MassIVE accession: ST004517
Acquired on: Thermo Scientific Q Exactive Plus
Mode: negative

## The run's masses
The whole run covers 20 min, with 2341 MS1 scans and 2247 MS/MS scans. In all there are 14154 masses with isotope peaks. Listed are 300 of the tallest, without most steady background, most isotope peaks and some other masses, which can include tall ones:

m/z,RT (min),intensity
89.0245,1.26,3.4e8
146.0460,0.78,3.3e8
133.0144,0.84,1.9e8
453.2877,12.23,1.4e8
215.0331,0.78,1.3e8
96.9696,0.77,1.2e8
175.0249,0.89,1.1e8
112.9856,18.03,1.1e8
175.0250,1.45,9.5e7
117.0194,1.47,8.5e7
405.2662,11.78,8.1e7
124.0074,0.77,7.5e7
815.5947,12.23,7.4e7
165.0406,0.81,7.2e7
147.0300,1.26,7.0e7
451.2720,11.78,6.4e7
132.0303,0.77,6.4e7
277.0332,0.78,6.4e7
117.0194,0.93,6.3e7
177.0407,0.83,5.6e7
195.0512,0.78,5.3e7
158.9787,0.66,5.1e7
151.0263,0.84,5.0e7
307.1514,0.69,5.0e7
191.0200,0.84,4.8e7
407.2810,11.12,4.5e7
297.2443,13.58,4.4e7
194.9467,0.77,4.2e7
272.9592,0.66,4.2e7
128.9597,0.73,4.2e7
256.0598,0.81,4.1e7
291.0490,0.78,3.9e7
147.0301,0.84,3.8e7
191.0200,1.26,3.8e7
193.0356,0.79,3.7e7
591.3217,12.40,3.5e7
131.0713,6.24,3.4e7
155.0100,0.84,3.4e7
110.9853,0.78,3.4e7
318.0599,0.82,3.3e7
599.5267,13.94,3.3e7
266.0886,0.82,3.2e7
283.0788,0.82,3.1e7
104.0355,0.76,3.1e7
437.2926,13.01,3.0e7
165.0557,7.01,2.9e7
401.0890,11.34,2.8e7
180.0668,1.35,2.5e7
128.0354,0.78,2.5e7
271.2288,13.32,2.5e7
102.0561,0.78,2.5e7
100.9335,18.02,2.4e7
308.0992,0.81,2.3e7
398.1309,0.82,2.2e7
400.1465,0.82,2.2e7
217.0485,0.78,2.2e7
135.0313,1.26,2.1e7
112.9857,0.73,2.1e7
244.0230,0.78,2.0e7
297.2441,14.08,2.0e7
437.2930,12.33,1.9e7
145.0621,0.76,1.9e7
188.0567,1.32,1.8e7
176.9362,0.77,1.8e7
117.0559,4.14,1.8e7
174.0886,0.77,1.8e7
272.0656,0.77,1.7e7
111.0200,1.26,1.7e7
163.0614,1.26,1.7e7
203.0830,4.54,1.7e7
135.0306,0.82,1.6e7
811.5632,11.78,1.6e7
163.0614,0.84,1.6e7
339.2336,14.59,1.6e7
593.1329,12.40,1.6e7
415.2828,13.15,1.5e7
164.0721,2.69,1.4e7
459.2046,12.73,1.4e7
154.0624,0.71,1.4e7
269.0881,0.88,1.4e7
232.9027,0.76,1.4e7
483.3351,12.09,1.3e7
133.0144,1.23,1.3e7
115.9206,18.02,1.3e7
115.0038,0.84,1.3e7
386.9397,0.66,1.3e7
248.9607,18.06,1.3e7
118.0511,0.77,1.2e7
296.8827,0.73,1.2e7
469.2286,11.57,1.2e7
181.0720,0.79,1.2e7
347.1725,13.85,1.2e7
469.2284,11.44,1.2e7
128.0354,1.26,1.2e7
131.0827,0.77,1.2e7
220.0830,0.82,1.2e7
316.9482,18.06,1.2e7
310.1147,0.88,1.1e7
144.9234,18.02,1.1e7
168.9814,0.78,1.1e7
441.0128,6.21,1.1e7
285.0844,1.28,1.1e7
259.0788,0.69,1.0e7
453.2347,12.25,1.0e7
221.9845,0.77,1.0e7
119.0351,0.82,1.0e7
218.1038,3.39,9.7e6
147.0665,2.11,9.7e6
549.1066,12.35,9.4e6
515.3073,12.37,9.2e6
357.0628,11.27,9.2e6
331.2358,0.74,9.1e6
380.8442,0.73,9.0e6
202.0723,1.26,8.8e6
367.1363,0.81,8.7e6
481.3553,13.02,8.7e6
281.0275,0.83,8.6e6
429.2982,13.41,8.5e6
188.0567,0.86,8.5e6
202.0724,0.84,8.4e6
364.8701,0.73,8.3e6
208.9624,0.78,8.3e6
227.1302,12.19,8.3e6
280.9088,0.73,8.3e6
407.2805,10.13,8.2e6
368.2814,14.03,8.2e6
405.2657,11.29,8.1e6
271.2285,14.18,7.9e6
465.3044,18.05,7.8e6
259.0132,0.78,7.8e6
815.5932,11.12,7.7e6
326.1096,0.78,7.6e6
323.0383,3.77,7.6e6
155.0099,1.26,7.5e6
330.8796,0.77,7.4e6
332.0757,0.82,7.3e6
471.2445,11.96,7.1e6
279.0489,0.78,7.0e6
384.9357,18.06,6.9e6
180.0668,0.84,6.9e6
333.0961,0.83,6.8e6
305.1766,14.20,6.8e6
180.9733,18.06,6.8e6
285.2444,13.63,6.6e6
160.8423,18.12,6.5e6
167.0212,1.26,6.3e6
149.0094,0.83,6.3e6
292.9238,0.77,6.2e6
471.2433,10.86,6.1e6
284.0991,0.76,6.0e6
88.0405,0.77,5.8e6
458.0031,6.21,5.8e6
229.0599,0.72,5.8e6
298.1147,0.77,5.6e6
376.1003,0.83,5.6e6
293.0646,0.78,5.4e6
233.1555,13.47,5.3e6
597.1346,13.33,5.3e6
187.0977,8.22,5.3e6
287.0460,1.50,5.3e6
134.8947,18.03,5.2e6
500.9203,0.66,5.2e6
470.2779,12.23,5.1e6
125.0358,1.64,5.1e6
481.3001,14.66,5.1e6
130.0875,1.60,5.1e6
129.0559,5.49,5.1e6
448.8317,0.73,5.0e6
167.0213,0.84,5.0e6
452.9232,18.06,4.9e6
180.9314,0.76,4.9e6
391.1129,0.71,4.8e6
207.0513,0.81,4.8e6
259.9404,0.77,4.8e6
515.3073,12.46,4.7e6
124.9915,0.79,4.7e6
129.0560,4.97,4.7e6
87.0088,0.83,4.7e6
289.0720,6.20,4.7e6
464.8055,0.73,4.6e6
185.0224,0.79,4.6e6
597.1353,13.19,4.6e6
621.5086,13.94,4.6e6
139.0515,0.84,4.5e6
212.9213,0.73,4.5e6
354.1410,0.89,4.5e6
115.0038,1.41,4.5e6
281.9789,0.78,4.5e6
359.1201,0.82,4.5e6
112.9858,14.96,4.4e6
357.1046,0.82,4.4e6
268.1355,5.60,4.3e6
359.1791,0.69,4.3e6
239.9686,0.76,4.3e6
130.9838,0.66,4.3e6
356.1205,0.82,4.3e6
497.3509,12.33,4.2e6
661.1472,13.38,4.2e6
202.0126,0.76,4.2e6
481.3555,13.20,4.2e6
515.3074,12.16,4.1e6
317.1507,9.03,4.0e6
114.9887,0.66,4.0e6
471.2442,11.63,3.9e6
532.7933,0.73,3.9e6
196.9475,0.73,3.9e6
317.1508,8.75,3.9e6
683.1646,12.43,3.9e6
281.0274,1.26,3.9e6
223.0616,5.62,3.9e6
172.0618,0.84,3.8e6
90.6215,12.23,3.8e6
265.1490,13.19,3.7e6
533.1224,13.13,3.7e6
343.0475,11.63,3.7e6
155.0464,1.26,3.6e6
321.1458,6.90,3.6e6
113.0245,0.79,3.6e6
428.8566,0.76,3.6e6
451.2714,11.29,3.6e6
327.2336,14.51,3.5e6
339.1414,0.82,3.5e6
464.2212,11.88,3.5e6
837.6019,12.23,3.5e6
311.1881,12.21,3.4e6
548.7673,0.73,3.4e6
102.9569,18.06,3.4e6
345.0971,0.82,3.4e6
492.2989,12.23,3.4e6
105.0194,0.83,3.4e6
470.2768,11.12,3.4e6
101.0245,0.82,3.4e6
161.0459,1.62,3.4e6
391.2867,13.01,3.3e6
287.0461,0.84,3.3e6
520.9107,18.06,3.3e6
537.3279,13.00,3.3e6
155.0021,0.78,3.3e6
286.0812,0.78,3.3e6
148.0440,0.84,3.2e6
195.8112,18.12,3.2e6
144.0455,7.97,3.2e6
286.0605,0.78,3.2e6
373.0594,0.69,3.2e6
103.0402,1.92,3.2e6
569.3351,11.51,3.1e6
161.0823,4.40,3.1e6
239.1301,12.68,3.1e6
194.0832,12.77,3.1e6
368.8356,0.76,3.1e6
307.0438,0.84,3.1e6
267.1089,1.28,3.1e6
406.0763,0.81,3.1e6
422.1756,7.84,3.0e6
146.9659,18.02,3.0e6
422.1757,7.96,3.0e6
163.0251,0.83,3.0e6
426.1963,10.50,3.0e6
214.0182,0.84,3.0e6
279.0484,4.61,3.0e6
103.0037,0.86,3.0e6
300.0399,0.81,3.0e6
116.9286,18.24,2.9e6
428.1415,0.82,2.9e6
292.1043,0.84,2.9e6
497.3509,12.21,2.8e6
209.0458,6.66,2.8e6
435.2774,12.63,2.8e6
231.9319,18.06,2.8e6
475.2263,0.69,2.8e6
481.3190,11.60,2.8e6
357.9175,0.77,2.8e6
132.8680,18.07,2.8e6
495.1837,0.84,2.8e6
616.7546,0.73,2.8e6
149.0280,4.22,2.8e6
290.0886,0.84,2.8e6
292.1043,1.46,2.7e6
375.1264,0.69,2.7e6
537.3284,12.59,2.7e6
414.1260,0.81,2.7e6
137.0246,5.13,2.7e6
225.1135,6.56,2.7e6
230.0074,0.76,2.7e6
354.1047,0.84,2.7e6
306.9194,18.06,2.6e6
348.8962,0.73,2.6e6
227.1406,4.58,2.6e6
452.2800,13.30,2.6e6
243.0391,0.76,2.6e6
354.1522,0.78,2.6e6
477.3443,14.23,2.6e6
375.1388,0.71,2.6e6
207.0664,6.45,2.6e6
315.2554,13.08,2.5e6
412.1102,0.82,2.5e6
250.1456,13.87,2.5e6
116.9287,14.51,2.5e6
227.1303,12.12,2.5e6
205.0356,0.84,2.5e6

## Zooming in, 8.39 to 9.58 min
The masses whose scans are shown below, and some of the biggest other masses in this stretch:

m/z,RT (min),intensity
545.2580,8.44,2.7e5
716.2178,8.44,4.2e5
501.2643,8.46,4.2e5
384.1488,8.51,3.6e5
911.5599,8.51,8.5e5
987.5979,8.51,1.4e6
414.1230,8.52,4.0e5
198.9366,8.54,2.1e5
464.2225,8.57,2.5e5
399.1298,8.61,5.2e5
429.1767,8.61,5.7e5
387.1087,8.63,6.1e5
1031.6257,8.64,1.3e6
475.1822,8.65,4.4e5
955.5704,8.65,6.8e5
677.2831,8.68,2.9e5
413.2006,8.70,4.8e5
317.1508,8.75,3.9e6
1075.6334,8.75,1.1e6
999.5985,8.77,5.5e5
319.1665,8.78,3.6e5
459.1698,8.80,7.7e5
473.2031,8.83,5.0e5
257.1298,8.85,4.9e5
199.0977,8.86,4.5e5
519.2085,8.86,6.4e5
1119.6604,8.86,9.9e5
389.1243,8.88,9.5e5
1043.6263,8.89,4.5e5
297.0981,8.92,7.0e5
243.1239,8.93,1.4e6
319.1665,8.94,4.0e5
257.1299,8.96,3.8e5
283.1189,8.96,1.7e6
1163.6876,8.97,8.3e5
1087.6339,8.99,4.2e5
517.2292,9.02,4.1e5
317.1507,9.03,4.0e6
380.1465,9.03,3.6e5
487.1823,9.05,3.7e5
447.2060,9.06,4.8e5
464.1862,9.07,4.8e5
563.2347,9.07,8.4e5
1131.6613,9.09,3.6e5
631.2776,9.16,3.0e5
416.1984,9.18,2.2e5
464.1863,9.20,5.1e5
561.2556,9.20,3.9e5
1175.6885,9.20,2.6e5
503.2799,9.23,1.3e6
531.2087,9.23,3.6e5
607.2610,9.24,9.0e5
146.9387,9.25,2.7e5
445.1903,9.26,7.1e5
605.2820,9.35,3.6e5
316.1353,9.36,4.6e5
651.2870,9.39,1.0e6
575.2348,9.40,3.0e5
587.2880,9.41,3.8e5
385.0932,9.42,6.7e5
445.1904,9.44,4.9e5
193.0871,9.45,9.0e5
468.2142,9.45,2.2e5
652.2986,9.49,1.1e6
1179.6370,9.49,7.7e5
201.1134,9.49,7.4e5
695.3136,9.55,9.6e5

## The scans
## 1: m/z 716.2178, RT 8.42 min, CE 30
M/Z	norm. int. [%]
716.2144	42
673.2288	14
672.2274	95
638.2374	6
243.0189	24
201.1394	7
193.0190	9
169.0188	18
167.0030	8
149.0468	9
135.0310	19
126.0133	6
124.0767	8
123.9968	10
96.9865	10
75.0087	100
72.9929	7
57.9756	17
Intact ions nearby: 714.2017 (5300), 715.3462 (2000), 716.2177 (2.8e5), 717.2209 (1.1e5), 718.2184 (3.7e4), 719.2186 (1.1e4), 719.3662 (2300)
Precursor loses CO2 to 672.2274. No formula scored well. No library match.

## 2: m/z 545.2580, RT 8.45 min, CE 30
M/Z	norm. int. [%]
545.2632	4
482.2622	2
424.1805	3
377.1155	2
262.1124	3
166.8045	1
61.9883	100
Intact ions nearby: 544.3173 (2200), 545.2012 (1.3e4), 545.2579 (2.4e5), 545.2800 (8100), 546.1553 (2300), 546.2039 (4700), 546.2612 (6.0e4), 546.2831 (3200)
Ranked ion formulas (unconfirmed): C32H38N2O4P-, score 0.11. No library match.

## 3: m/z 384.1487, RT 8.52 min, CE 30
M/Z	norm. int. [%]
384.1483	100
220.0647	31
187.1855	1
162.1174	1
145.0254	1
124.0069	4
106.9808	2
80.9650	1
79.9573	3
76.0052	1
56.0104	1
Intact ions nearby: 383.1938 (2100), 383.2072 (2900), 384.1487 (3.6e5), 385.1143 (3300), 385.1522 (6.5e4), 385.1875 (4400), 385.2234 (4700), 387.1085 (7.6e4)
Ranked ion formulas (unconfirmed): C18H26NO6S-, score 0.40; C20H23N3O3P-, score 0.37. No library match.

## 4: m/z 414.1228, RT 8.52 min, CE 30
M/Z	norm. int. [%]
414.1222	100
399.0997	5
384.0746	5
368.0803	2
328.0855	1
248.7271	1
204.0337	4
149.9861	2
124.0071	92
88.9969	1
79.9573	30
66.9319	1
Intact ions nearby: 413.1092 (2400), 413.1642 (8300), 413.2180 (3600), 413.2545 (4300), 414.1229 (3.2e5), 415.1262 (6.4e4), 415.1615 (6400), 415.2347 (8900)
Likely formula C18H25NO8S ([M-H]-, ion C18H24NO8S-).
Fragment ions:
  414.1222 C18H24NO8S- precursor
  384.0746 C16H18NO8S-
  204.0337 C7H10NO4S-
  124.0071 C2H6NO3S-

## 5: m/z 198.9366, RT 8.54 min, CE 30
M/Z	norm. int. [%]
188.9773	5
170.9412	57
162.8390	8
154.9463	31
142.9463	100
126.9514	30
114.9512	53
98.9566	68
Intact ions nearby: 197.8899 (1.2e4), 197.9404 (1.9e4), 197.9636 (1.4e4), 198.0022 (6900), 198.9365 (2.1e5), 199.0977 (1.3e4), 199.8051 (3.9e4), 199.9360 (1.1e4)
Likely inorganic or metal-containing ion.

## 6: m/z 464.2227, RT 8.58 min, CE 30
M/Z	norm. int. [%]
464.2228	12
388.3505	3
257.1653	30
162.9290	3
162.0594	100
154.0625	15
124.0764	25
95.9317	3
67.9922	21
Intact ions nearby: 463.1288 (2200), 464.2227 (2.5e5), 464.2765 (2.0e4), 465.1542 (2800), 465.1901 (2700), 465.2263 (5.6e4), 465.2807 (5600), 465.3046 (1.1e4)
No formula scored well. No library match.

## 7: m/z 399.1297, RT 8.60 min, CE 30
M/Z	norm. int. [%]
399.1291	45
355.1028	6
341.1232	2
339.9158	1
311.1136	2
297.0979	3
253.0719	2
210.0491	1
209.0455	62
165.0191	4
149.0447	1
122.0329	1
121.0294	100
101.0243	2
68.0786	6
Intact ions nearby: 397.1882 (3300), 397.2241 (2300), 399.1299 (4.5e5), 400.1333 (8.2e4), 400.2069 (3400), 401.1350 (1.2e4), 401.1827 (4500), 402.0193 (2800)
Likely formula C18H24O10 ([M-H]-, ion C18H23O10-). Likely class: Benzene and substituted derivatives.
Ranked candidates for C18H24O10 [M-H]-:
  O=C(O)COCCOCCOCCOC(=O)c1ccc(C(=O)OCCO)cc1 (in silico): 0.17
  other: 0.83
Fragment ions:
  399.1291 C18H23O10- precursor
  355.1028 C16H19O9-
  209.0455 C10H9O5-
  165.0191 C8H5O4-
  121.0294 C7H5O2-

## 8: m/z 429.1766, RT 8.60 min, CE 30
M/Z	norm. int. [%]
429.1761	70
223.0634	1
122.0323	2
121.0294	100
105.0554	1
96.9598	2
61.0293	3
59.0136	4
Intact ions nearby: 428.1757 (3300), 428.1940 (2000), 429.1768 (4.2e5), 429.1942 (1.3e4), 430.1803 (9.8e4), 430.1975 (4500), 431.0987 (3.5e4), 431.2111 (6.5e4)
Likely formula C20H30O10 ([M-H]-, ion C20H29O10-). Likely class: Benzene and substituted derivatives.
Ranked candidates for C20H30O10 [M-H]-:
  O=C(O)c1ccc(C(=O)OCCOCCOCCOCCOCCOCCO)cc1 (in silico): 0.15
  O=C(O)c1cccc(C(=O)OCCOCCOCCOCCOCCOCCO)c1 (in silico): 0.03
  other: 0.82
Fragment ions:
  429.1761 C20H29O10- precursor
  121.0294 C7H5O2-

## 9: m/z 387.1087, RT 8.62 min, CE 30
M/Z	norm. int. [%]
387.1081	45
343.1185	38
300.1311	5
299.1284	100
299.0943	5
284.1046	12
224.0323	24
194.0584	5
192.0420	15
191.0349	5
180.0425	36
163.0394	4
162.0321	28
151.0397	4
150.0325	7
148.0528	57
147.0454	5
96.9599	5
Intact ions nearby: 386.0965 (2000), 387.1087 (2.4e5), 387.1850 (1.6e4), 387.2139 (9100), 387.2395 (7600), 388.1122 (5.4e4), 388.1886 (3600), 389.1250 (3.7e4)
Likely formula C20H20O8 ([M-H]-, ion C20H19O8-).
Fragment ions:
  387.1081 C20H19O8- precursor
  343.1185 C19H19O6-
  299.1284 C18H19O4-
  284.1046 C17H16O4-•
  224.0323 C10H8O6-•
  192.0420 C10H8O4-•
  191.0349 C10H7O4-
  180.0425 C9H8O4-•
  163.0394 C9H7O3-
  162.0321 C9H6O3-•
  148.0528 C9H8O2-•
  147.0454 C9H7O2-

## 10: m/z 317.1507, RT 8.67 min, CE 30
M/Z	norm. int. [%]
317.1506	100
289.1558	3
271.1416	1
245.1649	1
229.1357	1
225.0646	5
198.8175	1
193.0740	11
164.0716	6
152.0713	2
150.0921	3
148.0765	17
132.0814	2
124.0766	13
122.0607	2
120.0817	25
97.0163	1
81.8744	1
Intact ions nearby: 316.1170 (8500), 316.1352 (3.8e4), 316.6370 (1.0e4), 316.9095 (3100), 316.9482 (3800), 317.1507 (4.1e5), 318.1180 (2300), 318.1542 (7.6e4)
Likely formula C17H22N2O4 ([M-H]-, ion C17H21N2O4-).
Fragment ions:
  317.1506 C17H21N2O4- precursor
  289.1558 C16H21N2O3-
  193.0740 C10H11NO3-•
  164.0716 C9H10NO2-
  152.0713 C8H10NO2-
  150.0921 C9H12NO-
  148.0765 C9H10NO-
  132.0814 C9H10N-
  124.0766 C7H10NO-
  122.0607 C7H8NO-
  120.0817 C8H10N-

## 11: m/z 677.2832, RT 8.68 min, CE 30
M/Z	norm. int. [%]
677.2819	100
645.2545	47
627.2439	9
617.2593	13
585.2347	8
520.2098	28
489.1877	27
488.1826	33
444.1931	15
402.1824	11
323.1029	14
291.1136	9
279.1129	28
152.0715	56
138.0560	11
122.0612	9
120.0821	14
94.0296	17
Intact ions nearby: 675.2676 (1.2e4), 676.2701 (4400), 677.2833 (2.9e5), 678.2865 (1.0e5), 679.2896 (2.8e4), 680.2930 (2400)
Composition C35H41N4O10-; not identified further. Likely class: Tetrapyrroles and derivatives.
Fragment ions:
  677.2819 C35H41N4O10- precursor
  645.2545 C34H37N4O9-
  627.2439 C34H35N4O8-
  585.2347 C32H33N4O7-
  520.2098 C28H30N3O7-
  489.1877 C24H29N2O9-
  488.1826 C27H26N3O6-
  444.1931 C26H26N3O4-
  402.1824 C24H24N3O3-
  323.1029 C18H15N2O4-
  291.1136 C18H15N2O2-
  279.1129 C17H15N2O2-
  152.0715 C8H10NO2-
  138.0560 C7H8NO2-
  122.0612 C7H8NO-
  120.0821 C8H10N-
  94.0296 C5H4NO-

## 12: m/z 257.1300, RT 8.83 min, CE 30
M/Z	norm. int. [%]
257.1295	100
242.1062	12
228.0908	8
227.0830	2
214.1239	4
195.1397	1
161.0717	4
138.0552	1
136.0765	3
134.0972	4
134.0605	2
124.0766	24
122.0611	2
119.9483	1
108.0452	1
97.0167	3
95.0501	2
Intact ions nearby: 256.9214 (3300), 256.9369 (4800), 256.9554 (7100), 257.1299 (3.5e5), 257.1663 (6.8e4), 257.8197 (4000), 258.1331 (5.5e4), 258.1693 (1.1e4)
Likely formula C15H18N2O2 ([M-H]-, ion C15H17N2O2-).
Fragment ions:
  257.1295 C15H17N2O2- precursor
  242.1062 C14H14N2O2-•
  228.0908 C13H12N2O2-•
  227.0830 C13H11N2O2-
  214.1239 C14H16NO-
  161.0717 C9H9N2O-
  138.0552 C7H8NO2-
  136.0765 C8H10NO-
  134.0972 C9H12N-
  134.0605 C8H8NO-
  124.0766 C7H10NO-
  122.0611 C7H8NO-
  108.0452 C6H6NO-
  97.0167 C4H3NO2-•
  95.0501 C6H7O-

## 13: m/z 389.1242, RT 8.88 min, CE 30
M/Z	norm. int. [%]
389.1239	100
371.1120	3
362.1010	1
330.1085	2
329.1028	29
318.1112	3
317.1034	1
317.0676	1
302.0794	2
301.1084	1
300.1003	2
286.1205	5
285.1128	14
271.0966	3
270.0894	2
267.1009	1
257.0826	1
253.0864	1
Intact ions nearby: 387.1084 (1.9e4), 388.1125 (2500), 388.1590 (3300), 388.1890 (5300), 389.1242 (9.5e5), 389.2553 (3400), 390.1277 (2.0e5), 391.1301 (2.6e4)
Composition C20H21O8-; not identified further.
Fragment ions:
  389.1239 C20H21O8- precursor
  329.1028 C18H17O6-
  317.1034 C17H17O6-
  301.1084 C17H17O5-
  286.1205 C17H18O4-•
  285.1128 C17H17O4-
  271.0966 C16H15O4-
  257.0826 C15H13O4-
  253.0864 C16H13O3-

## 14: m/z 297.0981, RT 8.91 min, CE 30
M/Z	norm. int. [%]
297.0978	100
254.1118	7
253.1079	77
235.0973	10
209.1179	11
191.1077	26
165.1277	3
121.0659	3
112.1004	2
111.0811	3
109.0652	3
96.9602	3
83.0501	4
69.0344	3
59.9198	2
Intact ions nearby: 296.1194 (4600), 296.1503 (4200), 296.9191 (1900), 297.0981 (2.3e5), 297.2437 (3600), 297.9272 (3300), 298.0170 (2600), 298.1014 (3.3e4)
Likely formula C14H18O7 ([M-H]-, ion C14H17O7-).
Fragment ions:
  297.0978 C14H17O7- precursor
  253.1079 C13H17O5-
  235.0973 C13H15O4-
  209.1179 C12H17O3-
  191.1077 C12H15O2-
  165.1277 C11H17O-
  111.0811 C7H11O-
  83.0501 C5H7O-

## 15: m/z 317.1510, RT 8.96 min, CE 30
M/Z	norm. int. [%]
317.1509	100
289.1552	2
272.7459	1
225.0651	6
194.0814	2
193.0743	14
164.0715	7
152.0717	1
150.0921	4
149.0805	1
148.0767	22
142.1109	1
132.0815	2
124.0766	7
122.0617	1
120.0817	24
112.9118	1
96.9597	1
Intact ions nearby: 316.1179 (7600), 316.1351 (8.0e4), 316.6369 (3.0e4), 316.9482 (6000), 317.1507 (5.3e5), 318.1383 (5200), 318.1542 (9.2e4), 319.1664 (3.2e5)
Likely formula C17H22N2O4 ([M-H]-, ion C17H21N2O4-).
Fragment ions:
  317.1509 C17H21N2O4- precursor
  289.1552 C16H21N2O3-
  194.0814 C10H12NO3-
  193.0743 C10H11NO3-•
  164.0715 C9H10NO2-
  152.0717 C8H10NO2-
  150.0921 C9H12NO-
  148.0767 C9H10NO-
  132.0815 C9H10N-
  124.0766 C7H10NO-
  122.0617 C7H8NO-
  120.0817 C8H10N-

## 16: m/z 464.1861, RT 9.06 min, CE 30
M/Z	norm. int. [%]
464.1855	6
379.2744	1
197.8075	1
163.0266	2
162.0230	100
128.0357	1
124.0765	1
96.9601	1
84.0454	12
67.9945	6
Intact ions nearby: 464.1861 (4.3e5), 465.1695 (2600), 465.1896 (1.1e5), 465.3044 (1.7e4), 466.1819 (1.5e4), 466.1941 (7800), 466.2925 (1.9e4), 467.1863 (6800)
Ion formula probably C22H30N3O6S-.
Fragment ions:
  464.1855 C22H30N3O6S- precursor
  162.0230 C5H8NO3S-
  84.0454 C4H6NO-

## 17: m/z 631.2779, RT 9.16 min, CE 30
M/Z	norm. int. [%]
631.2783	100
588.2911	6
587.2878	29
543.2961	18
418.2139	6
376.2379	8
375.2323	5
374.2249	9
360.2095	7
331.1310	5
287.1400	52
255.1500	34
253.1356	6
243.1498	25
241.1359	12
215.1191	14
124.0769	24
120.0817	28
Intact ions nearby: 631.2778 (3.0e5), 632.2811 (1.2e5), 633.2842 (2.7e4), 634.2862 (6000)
Ion formula probably C34H39N4O8-.
Fragment ions:
  631.2783 C34H39N4O8- precursor
  587.2878 C33H39N4O6-
  543.2961 C32H39N4O4-
  418.2139 C25H28N3O3-
  376.2379 C21H32N2O4-•
  375.2323 C26H31O2-
  331.1310 C17H19N2O5-
  287.1400 C16H19N2O3-
  255.1500 C16H19N2O-
  253.1356 C16H17N2O-
  243.1498 C15H19N2O-
  215.1191 C13H15N2O-
  124.0769 C7H10NO-
  120.0817 C8H10N-

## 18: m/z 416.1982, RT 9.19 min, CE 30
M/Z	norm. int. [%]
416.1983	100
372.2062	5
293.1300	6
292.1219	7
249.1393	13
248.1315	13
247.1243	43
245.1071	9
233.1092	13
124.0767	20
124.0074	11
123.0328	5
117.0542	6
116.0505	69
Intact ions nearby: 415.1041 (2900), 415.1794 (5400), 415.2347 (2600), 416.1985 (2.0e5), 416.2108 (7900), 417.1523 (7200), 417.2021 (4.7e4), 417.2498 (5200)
Likely formula C25H27N3O3 ([M-H]-, ion C25H26N3O3-).
Fragment ions:
  416.1983 C25H26N3O3- precursor
  293.1300 C18H17N2O2-
  249.1393 C17H17N2-
  248.1315 C17H16N2-•
  247.1243 C17H15N2-
  233.1092 C16H13N2-
  124.0767 C7H10NO-
  116.0505 C8H6N-

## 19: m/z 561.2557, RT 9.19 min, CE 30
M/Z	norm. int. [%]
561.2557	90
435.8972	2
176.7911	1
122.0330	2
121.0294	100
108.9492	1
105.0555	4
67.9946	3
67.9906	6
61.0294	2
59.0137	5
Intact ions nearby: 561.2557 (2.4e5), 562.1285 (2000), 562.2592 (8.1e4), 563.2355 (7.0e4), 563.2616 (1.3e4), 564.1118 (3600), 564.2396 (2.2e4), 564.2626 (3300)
The ion is best explained as C26H41O13-.
Fragment ions:
  561.2557 C26H41O13- precursor
  121.0294 C7H5O2-
  105.0555 C4H9O3-
  59.0137 C2H3O2-

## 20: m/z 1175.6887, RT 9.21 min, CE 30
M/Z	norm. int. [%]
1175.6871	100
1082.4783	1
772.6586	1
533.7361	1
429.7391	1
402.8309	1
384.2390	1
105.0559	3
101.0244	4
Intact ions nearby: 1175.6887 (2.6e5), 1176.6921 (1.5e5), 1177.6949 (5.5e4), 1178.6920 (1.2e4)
No formula scored well. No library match.

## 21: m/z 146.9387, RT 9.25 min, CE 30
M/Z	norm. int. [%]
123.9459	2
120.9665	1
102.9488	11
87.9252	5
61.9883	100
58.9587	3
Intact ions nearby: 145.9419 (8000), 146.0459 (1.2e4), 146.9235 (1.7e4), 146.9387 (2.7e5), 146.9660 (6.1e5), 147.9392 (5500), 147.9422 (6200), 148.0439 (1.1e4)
Likely inorganic or metal-containing ion. A better scan would help confirm this. The spectrum may be mixed.

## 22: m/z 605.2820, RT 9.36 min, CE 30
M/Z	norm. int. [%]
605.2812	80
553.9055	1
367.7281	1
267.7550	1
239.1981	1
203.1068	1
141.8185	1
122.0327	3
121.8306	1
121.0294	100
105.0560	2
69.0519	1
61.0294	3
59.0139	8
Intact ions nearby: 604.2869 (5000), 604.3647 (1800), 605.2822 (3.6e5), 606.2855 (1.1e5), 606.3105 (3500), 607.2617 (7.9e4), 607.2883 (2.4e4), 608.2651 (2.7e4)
Level 4: C28H45O14-.
Fragment ions:
  605.2812 C28H45O14- precursor
  121.0294 C7H5O2-
  59.0139 C2H3O2-

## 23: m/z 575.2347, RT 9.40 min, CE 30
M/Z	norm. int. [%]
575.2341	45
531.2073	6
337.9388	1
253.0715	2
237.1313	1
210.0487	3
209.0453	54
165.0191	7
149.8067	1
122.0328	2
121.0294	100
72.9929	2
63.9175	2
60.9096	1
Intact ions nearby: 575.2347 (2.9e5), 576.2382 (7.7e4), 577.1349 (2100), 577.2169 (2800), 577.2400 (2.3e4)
Likely formula C26H40O14 ([M-H]-, ion C26H39O14-).
Fragment ions:
  575.2341 C26H39O14- precursor
  531.2073 C24H35O13-
  209.0453 C10H9O5-
  165.0191 C8H5O4-
  121.0294 C7H5O2-

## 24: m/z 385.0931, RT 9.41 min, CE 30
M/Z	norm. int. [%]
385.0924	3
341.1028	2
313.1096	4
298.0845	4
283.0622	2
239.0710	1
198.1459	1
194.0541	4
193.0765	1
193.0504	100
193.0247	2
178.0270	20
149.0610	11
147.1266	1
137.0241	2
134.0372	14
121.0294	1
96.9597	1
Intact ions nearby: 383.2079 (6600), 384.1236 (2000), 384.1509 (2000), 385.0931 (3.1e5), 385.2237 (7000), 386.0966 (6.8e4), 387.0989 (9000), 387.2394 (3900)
Likely formula C20H18O8 ([M-H]-, ion C20H17O8-).
Ranked candidates for C20H18O8 [M-H]-:
  COc1cc(C=C(Oc2ccc(C=CC(=O)O)cc2OC)C(=O)O)ccc1O: 0.19
  COc1ccc(C=C(Oc2ccc(C=CC(=O)O)cc2OC)C(=O)O)cc1O: 0.05
  other: 0.76
Fragment ions:
  385.0924 C20H17O8- precursor
  193.0504 C10H9O4-
  178.0270 C9H6O4-•
  149.0610 C9H9O2-
  134.0372 C8H6O2-•

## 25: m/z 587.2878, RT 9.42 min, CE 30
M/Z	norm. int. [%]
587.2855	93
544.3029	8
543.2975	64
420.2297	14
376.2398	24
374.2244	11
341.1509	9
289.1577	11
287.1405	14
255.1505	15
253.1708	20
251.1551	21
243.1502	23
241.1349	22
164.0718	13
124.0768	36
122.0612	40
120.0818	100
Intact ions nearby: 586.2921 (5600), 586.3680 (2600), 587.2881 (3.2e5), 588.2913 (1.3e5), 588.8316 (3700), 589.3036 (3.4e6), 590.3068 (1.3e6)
Likely formula C33H40N4O6 ([M-H]-, ion C33H39N4O6-). Likely class: Tetrapyrroles and derivatives.
Fragment ions:
  587.2855 C33H39N4O6- precursor
  543.2975 C32H39N4O4-
  420.2297 C25H30N3O3-
  376.2398 C24H30N3O-
  374.2244 C24H28N3O-
  341.1509 C19H21N2O4-
  289.1577 C19H19N3-•
  287.1405 C16H19N2O3-
  255.1505 C16H19N2O-
  253.1708 C17H21N2-
  251.1551 C17H19N2-
  243.1502 C15H19N2O-
  241.1349 C15H17N2O-
  164.0718 C9H10NO2-
  124.0768 C7H10NO-
  122.0612 C7H8NO-
  120.0818 C8H10N-

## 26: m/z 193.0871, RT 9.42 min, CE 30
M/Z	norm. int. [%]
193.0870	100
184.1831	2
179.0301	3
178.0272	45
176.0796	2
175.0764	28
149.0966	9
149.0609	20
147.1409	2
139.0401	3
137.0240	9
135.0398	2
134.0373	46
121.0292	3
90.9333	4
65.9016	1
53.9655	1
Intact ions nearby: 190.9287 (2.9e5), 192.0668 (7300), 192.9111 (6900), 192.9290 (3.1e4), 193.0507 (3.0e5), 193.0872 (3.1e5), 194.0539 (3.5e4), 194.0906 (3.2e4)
Likely formula C11H14O3 ([M-H]-, ion C11H13O3-).
Fragment ions:
  193.0870 C11H13O3- precursor
  175.0764 C11H11O2-
  149.0966 C10H13O-
  149.0609 C9H9O2-
  139.0401 C7H7O3-
  137.0240 C7H5O3-
  134.0373 C8H6O2-•
  121.0292 C7H5O2-

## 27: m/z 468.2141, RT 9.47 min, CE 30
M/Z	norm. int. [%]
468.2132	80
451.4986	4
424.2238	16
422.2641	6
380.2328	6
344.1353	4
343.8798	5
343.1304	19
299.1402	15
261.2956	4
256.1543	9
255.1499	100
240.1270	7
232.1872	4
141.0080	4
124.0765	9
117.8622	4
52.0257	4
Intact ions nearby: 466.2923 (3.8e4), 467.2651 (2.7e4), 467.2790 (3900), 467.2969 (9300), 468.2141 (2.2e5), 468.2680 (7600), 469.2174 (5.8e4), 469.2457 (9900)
Likely formula C25H31N3O6 ([M-H]-, ion C25H30N3O6-).
Fragment ions:
  468.2132 C25H30N3O6- precursor
  424.2238 C24H30N3O4-
  343.1304 C18H19N2O5-
  299.1402 C17H19N2O3-
  255.1499 C16H19N2O-
  124.0765 C7H10NO-

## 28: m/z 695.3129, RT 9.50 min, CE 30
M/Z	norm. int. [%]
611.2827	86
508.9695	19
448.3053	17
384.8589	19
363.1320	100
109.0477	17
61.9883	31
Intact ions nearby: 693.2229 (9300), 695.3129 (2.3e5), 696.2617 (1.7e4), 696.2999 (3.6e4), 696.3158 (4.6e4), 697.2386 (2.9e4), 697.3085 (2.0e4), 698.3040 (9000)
Ranked ion formulas (unconfirmed): C36H47N4O8S-, score 0.12. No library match.

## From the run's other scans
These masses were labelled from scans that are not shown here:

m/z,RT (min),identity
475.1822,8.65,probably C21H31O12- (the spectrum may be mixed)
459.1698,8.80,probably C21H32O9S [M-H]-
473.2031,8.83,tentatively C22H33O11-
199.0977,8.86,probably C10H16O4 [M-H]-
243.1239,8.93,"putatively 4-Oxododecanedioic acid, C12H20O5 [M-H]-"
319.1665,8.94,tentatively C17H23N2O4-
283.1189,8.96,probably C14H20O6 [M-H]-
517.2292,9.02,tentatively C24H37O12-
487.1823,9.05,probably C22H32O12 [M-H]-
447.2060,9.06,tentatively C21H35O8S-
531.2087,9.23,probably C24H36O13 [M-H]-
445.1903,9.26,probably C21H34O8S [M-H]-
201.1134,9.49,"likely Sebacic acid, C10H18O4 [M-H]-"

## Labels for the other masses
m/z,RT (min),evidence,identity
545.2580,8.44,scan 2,unknown
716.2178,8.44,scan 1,unknown
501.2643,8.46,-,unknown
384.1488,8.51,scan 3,unknown
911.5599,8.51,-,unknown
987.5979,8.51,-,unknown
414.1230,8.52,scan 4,probably C18H25NO8S [M-H]-
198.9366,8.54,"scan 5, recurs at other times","probably an inorganic or metal-containing ion (perhaps background, or a peak's tail)"
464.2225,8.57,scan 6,unknown
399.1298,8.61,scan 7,probably C18H24O10 [M-H]-
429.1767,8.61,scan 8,probably C20H30O10 [M-H]-
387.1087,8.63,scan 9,probably C20H20O8 [M-H]-
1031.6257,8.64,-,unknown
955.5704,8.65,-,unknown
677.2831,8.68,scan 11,C35H41N4O10-
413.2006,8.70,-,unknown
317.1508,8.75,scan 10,probably C17H22N2O4 [M-H]-
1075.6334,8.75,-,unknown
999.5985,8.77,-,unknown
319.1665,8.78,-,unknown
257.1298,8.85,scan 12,probably C15H18N2O2 [M-H]-
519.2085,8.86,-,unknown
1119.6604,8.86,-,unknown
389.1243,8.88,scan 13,C20H21O8-
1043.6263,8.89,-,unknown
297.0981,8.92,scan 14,probably C14H18O7 [M-H]-
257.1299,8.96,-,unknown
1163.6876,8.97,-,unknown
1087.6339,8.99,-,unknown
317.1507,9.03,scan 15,probably C17H22N2O4 [M-H]-
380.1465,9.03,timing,probably [M+NO3]- of the molecule that gives 317.1507 (C17H22N2O4)
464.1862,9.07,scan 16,tentatively C22H30N3O6S-
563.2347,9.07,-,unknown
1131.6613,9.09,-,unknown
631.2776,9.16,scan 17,tentatively C34H39N4O8-
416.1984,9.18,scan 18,probably C25H27N3O3 [M-H]-
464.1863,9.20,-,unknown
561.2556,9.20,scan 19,C26H41O13-
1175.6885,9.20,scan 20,unknown
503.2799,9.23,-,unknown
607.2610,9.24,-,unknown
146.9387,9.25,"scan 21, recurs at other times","probably an inorganic or metal-containing ion (perhaps background, or a peak's tail)"
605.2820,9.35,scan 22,C28H45O14-
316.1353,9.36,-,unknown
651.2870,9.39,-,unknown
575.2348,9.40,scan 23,probably C26H40O14 [M-H]-
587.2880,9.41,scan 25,probably C33H40N4O6 [M-H]-
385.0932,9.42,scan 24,probably C20H18O8 [M-H]-
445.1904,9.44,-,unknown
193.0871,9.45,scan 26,probably C11H14O3 [M-H]-
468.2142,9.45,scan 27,probably C25H31N3O6 [M-H]-
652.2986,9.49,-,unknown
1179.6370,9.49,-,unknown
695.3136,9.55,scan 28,unknown

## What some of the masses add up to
- At 9.03 min, 2 masses probably come from one molecule, C17H22N2O4: 317.1507 [M-H]- and 380.1465 [M+NO3]-.